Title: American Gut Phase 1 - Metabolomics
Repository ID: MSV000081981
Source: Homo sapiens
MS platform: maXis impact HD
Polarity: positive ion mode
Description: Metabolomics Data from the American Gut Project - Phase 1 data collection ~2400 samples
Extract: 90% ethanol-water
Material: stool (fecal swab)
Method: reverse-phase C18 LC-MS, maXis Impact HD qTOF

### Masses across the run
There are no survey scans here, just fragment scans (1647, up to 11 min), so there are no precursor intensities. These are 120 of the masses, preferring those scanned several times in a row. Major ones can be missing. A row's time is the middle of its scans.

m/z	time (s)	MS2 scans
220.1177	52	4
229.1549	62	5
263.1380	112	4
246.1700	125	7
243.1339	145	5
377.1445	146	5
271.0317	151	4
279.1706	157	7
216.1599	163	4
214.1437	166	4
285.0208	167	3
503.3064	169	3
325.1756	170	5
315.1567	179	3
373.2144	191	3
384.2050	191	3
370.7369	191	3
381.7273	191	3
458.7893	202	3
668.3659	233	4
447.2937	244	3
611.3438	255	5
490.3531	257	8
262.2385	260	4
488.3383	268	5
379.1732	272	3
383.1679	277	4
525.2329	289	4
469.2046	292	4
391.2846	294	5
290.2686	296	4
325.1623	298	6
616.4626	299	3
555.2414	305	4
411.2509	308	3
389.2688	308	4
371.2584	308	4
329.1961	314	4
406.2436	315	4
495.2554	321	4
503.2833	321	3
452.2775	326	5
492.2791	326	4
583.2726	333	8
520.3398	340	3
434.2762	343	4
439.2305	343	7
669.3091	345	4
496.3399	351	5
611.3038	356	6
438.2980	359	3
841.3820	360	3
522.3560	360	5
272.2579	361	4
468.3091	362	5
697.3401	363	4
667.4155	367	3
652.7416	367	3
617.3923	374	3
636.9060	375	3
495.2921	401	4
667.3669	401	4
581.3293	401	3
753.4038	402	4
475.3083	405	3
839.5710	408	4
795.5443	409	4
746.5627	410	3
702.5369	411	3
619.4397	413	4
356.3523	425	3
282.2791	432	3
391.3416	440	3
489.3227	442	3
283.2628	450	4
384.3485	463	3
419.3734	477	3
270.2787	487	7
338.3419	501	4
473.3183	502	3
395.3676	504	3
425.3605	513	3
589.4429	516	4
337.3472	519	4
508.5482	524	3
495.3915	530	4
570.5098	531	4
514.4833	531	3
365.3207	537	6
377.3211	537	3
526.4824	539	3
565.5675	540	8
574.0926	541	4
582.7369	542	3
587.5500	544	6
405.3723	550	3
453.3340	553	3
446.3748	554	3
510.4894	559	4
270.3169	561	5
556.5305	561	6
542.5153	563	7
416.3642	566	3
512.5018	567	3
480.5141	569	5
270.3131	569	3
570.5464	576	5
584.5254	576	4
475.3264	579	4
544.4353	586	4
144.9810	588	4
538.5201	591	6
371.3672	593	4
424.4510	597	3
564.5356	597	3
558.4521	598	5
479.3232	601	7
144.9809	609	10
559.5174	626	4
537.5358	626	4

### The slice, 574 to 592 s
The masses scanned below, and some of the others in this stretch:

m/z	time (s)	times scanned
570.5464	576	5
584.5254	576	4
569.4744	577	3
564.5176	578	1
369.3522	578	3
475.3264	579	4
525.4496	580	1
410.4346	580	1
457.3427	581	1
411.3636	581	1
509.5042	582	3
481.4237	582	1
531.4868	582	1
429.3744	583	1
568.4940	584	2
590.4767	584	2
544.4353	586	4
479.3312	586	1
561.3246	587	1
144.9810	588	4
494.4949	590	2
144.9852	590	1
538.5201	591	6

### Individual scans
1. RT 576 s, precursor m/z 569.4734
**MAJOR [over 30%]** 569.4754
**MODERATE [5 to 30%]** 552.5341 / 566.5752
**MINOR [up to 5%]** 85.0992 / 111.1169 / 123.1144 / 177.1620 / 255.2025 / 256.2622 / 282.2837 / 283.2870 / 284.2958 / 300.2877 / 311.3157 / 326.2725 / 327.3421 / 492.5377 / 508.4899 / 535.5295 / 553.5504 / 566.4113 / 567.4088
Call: Fragments with one fitting formula: 111.1169 C8H15+. Formula: undetermined. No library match.

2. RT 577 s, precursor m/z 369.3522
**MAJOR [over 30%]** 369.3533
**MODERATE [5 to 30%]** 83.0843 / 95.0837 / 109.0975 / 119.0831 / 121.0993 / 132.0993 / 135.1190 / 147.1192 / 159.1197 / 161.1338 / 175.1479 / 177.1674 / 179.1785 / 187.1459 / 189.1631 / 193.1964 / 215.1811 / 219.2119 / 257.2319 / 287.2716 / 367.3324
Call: Formula: undetermined. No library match.

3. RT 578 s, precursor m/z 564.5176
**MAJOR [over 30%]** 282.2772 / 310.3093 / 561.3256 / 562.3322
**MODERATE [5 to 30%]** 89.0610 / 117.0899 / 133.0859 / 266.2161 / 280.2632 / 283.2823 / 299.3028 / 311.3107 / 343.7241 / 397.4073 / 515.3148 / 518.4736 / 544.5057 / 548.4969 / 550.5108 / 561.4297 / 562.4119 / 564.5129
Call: Fragments with one fitting formula: 133.0859 C6H13O3+. Formula: undetermined. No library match.

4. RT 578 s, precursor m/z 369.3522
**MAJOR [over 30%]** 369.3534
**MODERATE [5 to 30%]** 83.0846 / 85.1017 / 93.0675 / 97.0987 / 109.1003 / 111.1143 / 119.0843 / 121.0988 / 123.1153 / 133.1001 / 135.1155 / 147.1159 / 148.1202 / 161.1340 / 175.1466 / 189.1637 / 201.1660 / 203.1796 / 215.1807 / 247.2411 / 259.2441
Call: Fragments with one fitting formula: 147.1159 C11H15+, 133.1001 C10H13+, 109.1003 C8H13+, 83.0846 C6H11+. Formula: undetermined. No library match.

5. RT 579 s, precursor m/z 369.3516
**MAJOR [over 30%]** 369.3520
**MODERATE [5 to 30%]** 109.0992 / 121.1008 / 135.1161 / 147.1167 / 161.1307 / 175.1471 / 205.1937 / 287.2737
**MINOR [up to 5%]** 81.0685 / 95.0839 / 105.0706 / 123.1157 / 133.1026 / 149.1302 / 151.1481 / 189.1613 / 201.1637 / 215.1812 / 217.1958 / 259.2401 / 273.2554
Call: [M+H-H2O]+ of C27H46O; best candidate, uncertain: Cholesterol, CC(C)CCCC(C)C1CCC2C3CC=C4CC(O)CCC4(C)C3CCC12C.

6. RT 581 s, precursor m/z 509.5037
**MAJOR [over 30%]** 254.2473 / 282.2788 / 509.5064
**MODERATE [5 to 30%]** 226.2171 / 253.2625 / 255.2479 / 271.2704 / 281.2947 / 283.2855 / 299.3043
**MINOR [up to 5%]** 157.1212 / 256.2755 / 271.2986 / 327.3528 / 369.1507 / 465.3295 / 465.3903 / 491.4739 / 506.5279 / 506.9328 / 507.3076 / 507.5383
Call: Ranked ion formulas (unconfirmed): C32H65N2O2+, score 0.62. Top candidate: [M+H]+ of C32H64N2O2. If C32H65N2O2+: peaks explained: 299.3043 C18H39N2O+, 282.2788 C18H36NO+, 281.2947 C18H37N2+, 271.2986 C18H39O+, 254.2473 C16H32NO+, 253.2625 C16H33N2+, 157.1212 C9H17O2+. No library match.

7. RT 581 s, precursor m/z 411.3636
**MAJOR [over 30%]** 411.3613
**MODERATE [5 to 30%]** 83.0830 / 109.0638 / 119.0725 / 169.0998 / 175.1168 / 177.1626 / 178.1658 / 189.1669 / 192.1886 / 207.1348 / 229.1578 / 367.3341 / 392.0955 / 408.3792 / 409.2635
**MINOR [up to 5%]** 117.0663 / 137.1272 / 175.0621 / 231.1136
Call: Ion formula probably C29H47O+. This scan alone may not settle the call.

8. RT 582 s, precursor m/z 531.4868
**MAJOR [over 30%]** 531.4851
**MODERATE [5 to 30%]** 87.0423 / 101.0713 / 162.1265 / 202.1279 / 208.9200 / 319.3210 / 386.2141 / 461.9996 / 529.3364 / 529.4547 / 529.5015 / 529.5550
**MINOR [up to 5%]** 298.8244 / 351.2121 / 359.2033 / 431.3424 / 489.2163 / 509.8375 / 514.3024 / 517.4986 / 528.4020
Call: Ion formula C32H64N2NaO2+; adduct and structure open. Another ion of the same compound would help confirm this.

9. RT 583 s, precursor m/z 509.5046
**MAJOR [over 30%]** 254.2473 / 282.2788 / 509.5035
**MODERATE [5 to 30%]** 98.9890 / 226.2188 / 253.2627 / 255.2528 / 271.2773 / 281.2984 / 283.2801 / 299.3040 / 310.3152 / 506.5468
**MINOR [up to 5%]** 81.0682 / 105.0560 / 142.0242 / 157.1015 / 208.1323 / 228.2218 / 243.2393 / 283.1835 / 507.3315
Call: Ion formula probably C32H65N2O2+. This scan alone may not settle the call.
Peaks: 509.5035 = precursor; 299.3040 = C18H39N2O+; 282.2788 = C18H36NO+; 254.2473 = C16H32NO+; 253.2627 = C16H33N2+; 157.1015 = C12H13+
Chance of each structure for C32H64N2O2 [M+H]+: N-[2-(tetradecanoylamino)ethyl]hexadecanamide, CCCCCCCCCCCCCCCC(=O)NCCNC(=O)CCCCCCCCCCCCC, p=11%; N-[4-(tetradecanoylamino)butyl]tetradecanamide, CCCCCCCCCCCCCC(=O)NCCCCNC(=O)CCCCCCCCCCCCC, p=3%; something else, p=86%

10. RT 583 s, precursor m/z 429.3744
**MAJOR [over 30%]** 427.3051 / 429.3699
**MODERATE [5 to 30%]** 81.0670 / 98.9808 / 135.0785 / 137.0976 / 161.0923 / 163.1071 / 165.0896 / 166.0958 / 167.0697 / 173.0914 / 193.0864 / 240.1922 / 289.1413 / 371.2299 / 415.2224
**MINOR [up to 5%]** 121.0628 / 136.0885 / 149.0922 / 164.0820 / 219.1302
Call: Ion formula probably C29H49O2+. This scan alone may not settle the call.

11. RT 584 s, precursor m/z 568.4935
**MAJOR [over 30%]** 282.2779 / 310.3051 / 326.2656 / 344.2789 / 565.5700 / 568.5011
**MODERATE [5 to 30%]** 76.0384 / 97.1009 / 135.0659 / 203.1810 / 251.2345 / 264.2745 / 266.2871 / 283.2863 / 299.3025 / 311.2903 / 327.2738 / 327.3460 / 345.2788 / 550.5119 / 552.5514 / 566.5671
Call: Ion formula probably C34H66NO5+.

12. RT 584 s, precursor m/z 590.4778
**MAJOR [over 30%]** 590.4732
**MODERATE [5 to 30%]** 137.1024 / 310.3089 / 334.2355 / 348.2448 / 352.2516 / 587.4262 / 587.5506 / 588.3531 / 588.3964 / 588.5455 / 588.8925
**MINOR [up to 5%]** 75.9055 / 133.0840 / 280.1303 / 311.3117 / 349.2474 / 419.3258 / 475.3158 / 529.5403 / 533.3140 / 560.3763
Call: Ion formula probably C34H65NNaO5+. Another ion of the same compound would help confirm this.

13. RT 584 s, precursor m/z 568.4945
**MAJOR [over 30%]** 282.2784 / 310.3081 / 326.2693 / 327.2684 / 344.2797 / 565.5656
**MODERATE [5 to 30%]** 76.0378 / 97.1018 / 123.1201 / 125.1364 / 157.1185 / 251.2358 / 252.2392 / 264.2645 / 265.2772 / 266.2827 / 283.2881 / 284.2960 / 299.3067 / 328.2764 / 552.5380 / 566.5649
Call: Ion formula C34H66NO5+; adduct and structure open. This scan alone may not settle the call.

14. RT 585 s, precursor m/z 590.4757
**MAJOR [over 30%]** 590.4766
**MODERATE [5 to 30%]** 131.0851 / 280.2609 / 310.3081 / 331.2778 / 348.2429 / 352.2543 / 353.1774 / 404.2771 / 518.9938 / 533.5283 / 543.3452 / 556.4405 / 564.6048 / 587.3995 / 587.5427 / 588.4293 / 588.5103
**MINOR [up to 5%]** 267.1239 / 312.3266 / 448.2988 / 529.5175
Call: Ion formula probably C34H65NNaO5+. Another ion of the same compound would help confirm this.

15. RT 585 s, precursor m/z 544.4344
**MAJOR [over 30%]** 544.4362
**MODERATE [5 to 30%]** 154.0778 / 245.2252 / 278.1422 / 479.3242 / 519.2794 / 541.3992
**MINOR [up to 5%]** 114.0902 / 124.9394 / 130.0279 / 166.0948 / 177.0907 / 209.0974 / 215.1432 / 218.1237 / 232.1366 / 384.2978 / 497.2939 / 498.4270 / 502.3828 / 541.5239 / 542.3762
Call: Ion formula probably C34H58NO4+. This scan alone may not settle the call.

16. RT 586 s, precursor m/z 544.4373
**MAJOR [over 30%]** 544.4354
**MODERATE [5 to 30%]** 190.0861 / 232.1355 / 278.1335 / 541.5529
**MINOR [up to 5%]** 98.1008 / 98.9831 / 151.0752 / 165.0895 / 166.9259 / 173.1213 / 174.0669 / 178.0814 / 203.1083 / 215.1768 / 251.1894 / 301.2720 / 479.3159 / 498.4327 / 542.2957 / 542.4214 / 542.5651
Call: Ion formula probably C34H58NO4+. This scan alone may not settle the call.

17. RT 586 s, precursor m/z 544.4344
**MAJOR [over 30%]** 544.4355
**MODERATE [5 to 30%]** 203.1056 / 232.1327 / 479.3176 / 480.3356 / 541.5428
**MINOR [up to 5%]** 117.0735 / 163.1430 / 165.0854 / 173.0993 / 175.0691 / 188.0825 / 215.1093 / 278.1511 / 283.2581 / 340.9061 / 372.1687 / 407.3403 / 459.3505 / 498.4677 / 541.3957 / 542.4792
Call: Ion formula probably C34H58NO4+. This scan alone may not settle the call.

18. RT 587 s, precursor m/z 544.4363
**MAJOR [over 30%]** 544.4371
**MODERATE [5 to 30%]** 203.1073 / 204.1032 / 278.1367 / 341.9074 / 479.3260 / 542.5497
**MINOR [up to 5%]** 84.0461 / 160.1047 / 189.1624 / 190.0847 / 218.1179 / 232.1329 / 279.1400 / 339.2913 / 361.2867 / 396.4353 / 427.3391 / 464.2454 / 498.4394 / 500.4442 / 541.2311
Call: Ion formula probably C34H58NO4+.

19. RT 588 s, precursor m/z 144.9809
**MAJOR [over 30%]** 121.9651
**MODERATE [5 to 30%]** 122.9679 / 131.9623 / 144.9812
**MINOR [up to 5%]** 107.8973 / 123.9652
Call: Likely inorganic or metal-containing ion.

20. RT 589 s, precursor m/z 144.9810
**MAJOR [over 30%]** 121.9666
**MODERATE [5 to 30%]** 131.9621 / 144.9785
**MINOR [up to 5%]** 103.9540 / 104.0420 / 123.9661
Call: Likely inorganic or metal-containing ion.

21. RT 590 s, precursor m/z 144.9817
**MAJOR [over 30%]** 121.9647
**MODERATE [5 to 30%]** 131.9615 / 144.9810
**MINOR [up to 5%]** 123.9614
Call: Likely inorganic or metal-containing ion.

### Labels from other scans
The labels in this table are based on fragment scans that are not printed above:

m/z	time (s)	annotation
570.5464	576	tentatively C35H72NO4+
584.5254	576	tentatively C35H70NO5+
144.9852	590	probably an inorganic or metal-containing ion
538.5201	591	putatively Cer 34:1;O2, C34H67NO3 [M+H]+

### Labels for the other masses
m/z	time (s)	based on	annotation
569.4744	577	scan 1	unknown
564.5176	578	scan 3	unknown
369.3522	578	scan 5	tentatively Cholesterol, C27H46O [M+H-H2O]+
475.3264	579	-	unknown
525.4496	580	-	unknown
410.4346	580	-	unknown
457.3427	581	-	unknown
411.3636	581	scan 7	tentatively C29H47O+
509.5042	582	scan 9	tentatively C32H65N2O2+
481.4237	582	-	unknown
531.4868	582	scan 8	probably C32H64N2NaO2+
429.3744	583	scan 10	tentatively C29H49O2+
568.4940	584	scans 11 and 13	tentatively C34H66NO5+
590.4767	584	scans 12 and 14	tentatively C34H65NNaO5+
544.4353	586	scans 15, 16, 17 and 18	tentatively C34H58NO4+
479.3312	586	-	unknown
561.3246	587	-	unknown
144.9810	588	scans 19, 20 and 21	probably an inorganic or metal-containing ion
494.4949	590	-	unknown